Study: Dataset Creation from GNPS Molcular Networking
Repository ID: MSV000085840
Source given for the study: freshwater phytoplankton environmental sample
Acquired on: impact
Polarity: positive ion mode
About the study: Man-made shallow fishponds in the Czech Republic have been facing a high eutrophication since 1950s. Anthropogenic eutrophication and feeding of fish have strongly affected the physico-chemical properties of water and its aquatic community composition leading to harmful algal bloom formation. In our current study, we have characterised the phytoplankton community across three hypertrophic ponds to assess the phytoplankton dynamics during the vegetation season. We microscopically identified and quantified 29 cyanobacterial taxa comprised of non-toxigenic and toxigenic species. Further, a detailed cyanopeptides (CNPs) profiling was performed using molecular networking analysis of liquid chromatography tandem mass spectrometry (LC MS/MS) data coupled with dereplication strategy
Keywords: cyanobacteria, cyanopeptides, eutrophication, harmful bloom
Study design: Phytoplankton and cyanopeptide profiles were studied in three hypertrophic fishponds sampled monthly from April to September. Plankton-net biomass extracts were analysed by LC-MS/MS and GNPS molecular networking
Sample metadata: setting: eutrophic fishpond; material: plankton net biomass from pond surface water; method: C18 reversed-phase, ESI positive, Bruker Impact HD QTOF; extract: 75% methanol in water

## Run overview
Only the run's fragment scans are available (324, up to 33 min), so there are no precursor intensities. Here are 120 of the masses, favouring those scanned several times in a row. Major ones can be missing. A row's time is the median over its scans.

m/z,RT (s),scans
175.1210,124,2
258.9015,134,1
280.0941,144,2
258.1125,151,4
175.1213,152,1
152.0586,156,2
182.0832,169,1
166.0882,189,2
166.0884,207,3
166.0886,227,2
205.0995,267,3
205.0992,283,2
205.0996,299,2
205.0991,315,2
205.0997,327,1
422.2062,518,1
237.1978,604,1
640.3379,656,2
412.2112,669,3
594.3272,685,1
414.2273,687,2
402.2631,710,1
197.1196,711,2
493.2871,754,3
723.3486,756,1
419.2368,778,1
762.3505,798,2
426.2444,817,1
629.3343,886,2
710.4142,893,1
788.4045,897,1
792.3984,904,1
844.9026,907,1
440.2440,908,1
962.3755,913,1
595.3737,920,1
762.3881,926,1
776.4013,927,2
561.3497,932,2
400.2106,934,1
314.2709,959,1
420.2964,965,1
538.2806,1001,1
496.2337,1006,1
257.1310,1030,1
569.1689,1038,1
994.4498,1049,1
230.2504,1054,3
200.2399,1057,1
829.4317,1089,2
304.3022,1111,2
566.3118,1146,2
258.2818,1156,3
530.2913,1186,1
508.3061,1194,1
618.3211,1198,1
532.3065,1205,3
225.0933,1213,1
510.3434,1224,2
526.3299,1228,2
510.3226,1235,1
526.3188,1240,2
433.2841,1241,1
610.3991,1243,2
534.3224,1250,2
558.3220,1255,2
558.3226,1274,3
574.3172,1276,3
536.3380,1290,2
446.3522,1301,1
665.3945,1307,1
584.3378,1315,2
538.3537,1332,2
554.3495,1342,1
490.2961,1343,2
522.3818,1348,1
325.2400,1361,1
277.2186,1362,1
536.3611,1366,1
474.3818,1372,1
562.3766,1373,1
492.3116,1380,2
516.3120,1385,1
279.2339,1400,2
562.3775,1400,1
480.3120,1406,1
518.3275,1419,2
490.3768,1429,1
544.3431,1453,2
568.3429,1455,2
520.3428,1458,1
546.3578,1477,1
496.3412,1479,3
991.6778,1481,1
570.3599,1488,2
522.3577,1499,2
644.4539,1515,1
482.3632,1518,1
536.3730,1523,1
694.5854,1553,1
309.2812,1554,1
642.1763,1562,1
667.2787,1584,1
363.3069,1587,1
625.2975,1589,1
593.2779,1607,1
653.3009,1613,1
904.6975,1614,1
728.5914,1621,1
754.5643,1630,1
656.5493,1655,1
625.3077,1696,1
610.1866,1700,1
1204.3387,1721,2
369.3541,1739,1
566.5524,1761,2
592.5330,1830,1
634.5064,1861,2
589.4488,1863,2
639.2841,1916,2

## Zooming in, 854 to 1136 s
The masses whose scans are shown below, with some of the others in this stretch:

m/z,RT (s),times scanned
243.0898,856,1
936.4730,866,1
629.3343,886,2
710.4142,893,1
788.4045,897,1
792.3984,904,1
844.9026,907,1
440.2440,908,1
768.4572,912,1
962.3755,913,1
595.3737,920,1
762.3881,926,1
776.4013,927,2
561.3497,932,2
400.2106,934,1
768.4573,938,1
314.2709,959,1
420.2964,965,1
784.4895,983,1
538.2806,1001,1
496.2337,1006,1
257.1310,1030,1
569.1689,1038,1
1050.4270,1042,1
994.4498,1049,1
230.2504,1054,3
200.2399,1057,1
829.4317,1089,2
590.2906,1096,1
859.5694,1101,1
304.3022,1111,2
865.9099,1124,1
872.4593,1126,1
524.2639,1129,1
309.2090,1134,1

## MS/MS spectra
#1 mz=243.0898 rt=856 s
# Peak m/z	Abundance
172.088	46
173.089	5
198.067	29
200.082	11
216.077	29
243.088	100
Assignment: [M+H]+ of C12H10N4O2: lumichrome, Cc1cc2nc3[nH]c(=O)[nH]c(=O)c3nc2cc1C. Confidence 0.94. Likely class: Pteridines and derivatives.
Ranked candidates for C12H10N4O2 [M+H]+: lumichrome, Cc1cc2nc3[nH]c(=O)[nH]c(=O)c3nc2cc1C, p=0.94 | none of these, p=0.06
Annotated peaks: 243.088 = precursor | 216.077 = C11H10N3O2+ (HCN lost) | 200.082 = C11H10N3O+ (HNCO lost) | 198.067 = C11H8N3O+ (CH3NO lost) | 172.088 = C10H10N3+ (C2HNO2 lost)

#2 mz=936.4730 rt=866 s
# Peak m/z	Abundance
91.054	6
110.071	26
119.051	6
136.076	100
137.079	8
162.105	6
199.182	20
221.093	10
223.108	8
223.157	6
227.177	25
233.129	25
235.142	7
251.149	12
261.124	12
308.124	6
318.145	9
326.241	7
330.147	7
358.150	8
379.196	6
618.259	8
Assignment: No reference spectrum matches. No formula scored well. Fragments with one fitting formula: 136.076 C8H10NO+, 110.071 C5H8N3+, 91.054 C7H7+.

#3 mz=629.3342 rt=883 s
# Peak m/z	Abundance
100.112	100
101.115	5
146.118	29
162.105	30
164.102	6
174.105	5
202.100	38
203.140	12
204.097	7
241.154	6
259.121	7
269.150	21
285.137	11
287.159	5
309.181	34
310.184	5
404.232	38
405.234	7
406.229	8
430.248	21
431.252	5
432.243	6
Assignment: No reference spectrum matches. No formula scored well. Fragments with one fitting formula: 146.118 C7H16NO2+, 100.112 C6H14N+.

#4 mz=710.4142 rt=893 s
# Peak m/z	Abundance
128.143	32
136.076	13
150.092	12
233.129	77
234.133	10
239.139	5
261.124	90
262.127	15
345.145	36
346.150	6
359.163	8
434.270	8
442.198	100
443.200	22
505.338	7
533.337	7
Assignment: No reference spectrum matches. No formula scored well. Fragments with one fitting formula: 136.076 C8H10NO+, 128.143 C8H18N+.

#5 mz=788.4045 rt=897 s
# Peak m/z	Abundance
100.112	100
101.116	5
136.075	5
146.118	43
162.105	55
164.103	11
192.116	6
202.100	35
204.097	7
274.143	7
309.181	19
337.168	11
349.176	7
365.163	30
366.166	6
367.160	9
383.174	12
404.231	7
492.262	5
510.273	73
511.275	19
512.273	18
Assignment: Ion C40H59ClN5O9+, likely [M+H]+ of C40H58ClN5O9; structure open. Confidence 0.92. Likely class: Peptidomimetics.
Ranked candidates for C40H58ClN5O9 [M+H]+: Microginin KR787, CC(C)CC(C(=O)N1CCCC1C(=O)NC(Cc1ccc(O)cc1)C(=O)O)N(C)C(=O)C(Cc1ccc(O)cc1)NC(=O)C(O)C(N)CCCCCCCCl, p=0.13 | Microginin GH787, CCC(C)C(C(=O)N1CCCC1C(=O)NC(Cc1ccc(O)cc1)C(=O)O)N(C)C(=O)C(Cc1ccc(O)cc1)NC(=O)C(O)C(N)CCCCCCCCl, p=0.10 | none of these, p=0.77
Annotated peaks: 367.160 = C16H23N4O6+ | 365.163 = C19H26ClN2O3+ | 349.176 = C18H25N2O5+ | 337.168 = C18H26ClN2O2+ | 309.181 = C16H25N2O4+ | 204.097 = C7H14N3O4+ | 202.100 = C10H17ClNO+ | 164.103 = C5H14N3O3+ | 162.105 = C8H17ClN+ | 146.118 = C7H16NO2+ | 136.075 = C8H10NO+ | 100.112 = C6H14N+

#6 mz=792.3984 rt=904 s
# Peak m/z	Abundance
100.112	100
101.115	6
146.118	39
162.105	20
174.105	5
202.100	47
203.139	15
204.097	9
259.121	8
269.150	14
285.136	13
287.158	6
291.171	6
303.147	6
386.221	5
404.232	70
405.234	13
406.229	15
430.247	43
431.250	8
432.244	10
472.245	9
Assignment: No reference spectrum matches. No formula scored well. Fragments with one fitting formula: 146.118 C7H16NO2+, 100.112 C6H14N+.

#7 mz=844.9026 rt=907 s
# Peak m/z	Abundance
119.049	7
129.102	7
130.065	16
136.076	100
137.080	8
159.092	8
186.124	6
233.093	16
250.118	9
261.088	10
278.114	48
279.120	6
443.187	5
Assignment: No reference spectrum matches. No formula scored well. Fragments with one fitting formula: 159.092 C10H11N2+, 136.076 C8H10NO+, 130.065 C9H8N+, 129.102 C6H13N2O+.

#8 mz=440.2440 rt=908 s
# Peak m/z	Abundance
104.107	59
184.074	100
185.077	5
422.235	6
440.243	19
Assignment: A weak lead: PC 11:0, C19H38NO8P, [M+H]+. Confidence 0.91.
Annotated peaks: 440.243 = precursor | 184.074 = C5H15NO4P+ | 104.107 = C5H14NO+

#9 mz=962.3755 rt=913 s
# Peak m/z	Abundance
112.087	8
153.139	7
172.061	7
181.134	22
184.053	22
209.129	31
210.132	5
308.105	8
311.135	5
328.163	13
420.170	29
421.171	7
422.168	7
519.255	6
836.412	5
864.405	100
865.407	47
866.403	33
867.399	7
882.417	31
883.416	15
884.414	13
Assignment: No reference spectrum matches. No formula scored well. Fragments with one fitting formula: 153.139 C9H17N2+, 112.087 C5H10N3+.

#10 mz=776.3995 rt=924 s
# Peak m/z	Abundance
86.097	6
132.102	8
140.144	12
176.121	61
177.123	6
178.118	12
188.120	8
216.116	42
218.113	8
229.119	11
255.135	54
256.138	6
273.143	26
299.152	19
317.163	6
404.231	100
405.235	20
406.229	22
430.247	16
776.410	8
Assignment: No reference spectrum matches. No formula scored well. Fragments with one fitting formula: 140.144 C9H18N+, 132.102 C6H14NO2+, 86.097 C5H12N+.

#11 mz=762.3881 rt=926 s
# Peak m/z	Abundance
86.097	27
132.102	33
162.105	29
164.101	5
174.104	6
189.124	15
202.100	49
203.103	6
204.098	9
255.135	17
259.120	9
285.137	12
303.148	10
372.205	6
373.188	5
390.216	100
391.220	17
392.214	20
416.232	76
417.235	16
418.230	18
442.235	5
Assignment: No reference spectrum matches. No formula scored well. Fragments with one fitting formula: 132.102 C6H14NO2+, 86.097 C5H12N+.

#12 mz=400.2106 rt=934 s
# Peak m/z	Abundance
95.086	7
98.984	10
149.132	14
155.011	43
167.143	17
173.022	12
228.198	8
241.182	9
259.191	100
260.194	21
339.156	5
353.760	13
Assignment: The ion is C16H35NO8P+. Confidence 0.92. Likely class: Glycerophospholipids.
Annotated peaks: 339.156 = C14H28O7P+ (C2H7NO lost) | 259.191 = C14H27O4+ | 173.022 = C3H10O6P+ | 167.143 = C11H19O+ | 155.011 = C3H8O5P+ | 149.132 = C11H17+ | 98.984 = H4O4P+ | 95.086 = C7H11+

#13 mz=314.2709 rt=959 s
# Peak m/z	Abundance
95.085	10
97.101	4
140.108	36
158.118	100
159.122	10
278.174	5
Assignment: The ion is C18H36NO3+. Confidence 1.00.
Annotated peaks: 158.118 = C8H16NO2+ | 140.108 = C8H14NO+ | 97.101 = C7H13+ | 95.085 = C7H11+

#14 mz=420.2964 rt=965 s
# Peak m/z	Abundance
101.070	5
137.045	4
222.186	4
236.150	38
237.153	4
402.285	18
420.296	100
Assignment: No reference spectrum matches. Candidate ion formulas, none certain: C21H42NO7+ 0.86. Top candidate: [M+H]+ of C21H41NO7. Under C21H42NO7+: assigned product ions: 402.285 C21H40NO6+, 236.150 C10H22NO5+, 222.186 C14H24NO+, 137.045 C4H9O5+. Losses from the precursor: H2O to 402.285.

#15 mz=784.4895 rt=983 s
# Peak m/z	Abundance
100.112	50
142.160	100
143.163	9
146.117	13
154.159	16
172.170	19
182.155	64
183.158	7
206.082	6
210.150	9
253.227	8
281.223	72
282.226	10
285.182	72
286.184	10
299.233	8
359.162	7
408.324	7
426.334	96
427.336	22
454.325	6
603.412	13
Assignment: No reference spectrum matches. No formula scored well. Fragments with one fitting formula: 172.170 C10H22NO+, 154.159 C10H20N+, 142.160 C9H20N+, 100.112 C6H14N+.

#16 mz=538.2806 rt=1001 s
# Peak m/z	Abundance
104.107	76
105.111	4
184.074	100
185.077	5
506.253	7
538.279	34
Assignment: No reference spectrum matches. Candidate ion formulas, none certain: C29H41NNaO7+ 0.74. Top candidate: [M+Na]+ of C29H41NO7. Under C29H41NNaO7+: fragments: 506.253 C28H37NNaO6+, 104.107 C5H14NO+.

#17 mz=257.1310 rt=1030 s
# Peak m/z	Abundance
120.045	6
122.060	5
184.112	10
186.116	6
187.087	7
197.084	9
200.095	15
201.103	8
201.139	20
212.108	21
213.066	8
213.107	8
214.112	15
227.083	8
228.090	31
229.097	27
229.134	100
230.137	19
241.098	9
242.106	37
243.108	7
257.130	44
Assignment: The ion is C15H17N2O2+. Confidence 1.00.
Annotated peaks: 257.130 = precursor | 242.106 = C14H14N2O2+• | 241.098 = C14H13N2O2+ (CH4 lost) | 229.134 = C14H17N2O+ (CO lost) | 229.097 = C13H13N2O2+ (C2H4 lost) | 228.090 = C13H12N2O2+• | 213.066 = C12H9N2O2+ (C3H8 lost) | 212.108 = C14H14NO+ (CH3NO lost) | 201.139 = C13H17N2+ (C2O2 lost) | 201.103 = C12H13N2O+ (C3H4O lost) | 200.095 = C12H12N2O+• | 187.087 = C11H11N2O+ (C4H6O lost) | 184.112 = C13H14N+ (C2H3NO2 lost) | 122.060 = C7H8NO+ | 120.045 = C7H6NO+

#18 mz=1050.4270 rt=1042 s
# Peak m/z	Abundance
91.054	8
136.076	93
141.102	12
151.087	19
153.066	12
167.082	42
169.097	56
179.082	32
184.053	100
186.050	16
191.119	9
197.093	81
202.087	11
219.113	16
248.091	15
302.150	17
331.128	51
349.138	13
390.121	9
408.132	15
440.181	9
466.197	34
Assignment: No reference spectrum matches. No formula scored well. Fragments with one fitting formula: 169.097 C8H13N2O2+, 167.082 C8H11N2O2+, 153.066 C7H9N2O2+, 151.087 C8H11N2O+, 141.102 C7H13N2O+, 136.076 C8H10NO+, 91.054 C7H7+.

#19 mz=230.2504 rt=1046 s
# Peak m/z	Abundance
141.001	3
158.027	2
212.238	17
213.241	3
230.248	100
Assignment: Ion C14H32NO+, likely [M+H]+ of C14H31NO; structure open. Confidence 0.78.
Annotated peaks: 230.248 = precursor | 212.238 = C14H30N+ (H2O lost)

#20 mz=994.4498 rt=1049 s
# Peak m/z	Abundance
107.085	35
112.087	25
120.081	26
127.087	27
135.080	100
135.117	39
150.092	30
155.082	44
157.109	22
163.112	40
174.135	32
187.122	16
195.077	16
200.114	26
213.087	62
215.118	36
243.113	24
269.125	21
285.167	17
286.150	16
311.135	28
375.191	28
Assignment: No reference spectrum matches. No formula scored well. Fragments with one fitting formula: 174.135 C6H16N5O+, 163.112 C11H15O+, 157.109 C6H13N4O+, 155.082 C7H11N2O2+, 150.092 C9H12NO+, 135.117 C10H15+, 135.080 C9H11O+, 127.087 C6H11N2O+, 120.081 C8H10N+, 112.087 C5H10N3+, 107.085 C8H11+.

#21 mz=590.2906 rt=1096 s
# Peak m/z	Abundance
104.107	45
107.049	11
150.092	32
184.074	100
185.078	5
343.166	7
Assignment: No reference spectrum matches. No formula scored well. Fragments with one fitting formula: 150.092 C9H12NO+, 104.107 C5H14NO+.

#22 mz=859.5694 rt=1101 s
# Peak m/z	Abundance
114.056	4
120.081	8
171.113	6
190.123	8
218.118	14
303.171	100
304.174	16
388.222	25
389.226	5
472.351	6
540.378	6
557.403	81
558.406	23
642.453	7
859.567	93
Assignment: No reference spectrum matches. No formula scored well. Fragments with one fitting formula: 171.113 C8H15N2O2+, 120.081 C8H10N+.

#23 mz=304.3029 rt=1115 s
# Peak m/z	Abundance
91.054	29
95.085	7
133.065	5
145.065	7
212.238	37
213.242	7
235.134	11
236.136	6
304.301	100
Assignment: [M]+ of C21H38N: Benzododecinium, CCCCCCCCCCCC[N+](C)(C)Cc1ccccc1, or an isomer much like it. Confidence 0.92. Likely class: Benzene and substituted derivatives.
Annotated peaks: 304.301 = precursor | 212.238 = C14H30N+ (C7H8 lost) | 95.085 = C7H11+ | 91.054 = C7H7+

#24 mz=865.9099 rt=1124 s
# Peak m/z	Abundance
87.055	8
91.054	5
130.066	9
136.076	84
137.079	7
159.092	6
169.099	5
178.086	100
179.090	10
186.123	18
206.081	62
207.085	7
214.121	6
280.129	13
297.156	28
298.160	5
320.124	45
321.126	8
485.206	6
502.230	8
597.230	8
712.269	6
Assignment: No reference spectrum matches. No formula scored well. Fragments with one fitting formula: 159.092 C10H11N2+, 136.076 C8H10NO+, 130.066 C9H8N+, 87.055 C3H7N2O+.

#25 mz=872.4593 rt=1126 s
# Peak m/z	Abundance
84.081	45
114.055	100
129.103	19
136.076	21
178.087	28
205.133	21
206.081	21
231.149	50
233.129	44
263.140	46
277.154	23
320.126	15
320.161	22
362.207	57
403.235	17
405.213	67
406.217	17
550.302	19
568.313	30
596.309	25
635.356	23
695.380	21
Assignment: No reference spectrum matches. No formula scored well. Fragments with one fitting formula: 136.076 C8H10NO+, 129.103 C6H13N2O+, 114.055 C5H8NO2+, 84.081 C5H10N+.

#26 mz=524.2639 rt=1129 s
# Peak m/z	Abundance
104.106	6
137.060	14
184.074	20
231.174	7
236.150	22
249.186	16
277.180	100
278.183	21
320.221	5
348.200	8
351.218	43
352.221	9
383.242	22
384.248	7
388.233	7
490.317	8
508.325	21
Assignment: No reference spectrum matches. Candidate ion formulas, none certain: C26H42N3O4S2+ 0.14. Losses from the precursor: C2H8NO4P to 383.242. Fragments with one fitting formula: 137.060 C8H9O2+, 104.106 C5H14NO+.

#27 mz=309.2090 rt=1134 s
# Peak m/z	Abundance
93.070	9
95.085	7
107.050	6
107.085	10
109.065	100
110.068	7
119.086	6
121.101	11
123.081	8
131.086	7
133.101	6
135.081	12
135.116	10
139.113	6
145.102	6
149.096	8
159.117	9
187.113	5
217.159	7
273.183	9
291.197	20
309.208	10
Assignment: The ion is C18H29O4+. Confidence 0.98.
Annotated peaks: 309.208 = precursor | 291.197 = C18H27O3+ (H2O lost) | 217.159 = C15H21O+ (C3H8O3 lost) | 159.117 = C12H15+ | 149.096 = C10H13O+ | 139.113 = C9H15O+ | 135.116 = C10H15+ | 135.081 = C9H11O+ | 133.101 = C10H13+ | 131.086 = C10H11+ | 123.081 = C8H11O+ | 121.101 = C9H13+ | 119.086 = C9H11+ | 109.065 = C7H9O+ | 107.085 = C8H11+ | 107.050 = C7H7O+ | 95.085 = C7H11+ | 93.070 = C7H9+

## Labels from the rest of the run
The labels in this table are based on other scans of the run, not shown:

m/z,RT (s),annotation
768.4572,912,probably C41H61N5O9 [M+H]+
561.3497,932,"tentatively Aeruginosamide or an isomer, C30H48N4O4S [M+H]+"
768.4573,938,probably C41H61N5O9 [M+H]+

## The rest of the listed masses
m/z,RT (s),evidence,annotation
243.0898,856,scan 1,"lumichrome, C12H10N4O2 [M+H]+"
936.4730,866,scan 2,unknown
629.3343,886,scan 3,unknown
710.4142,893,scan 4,unknown
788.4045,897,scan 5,probably C40H58ClN5O9 [M+H]+
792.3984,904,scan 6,unknown
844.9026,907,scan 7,unknown
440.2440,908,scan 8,"tentatively PC 11:0, C19H38NO8P [M+H]+"
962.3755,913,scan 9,unknown
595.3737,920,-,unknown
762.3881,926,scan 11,unknown
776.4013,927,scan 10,unknown
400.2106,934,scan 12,C16H35NO8P+
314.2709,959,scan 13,C18H36NO3+
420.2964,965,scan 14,unknown
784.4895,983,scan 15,unknown
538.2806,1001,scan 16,unknown
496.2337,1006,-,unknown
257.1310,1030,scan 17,C15H17N2O2+
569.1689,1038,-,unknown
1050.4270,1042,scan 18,unknown
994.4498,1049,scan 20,unknown
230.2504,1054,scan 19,probably C14H31NO [M+H]+
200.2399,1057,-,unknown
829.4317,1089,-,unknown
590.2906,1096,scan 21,unknown
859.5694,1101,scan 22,unknown
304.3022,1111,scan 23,"Benzododecinium or an isomer, C21H38N [M]+, usually a lab contaminant"
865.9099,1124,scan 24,unknown
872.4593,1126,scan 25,unknown
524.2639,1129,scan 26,unknown
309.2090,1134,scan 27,C18H29O4+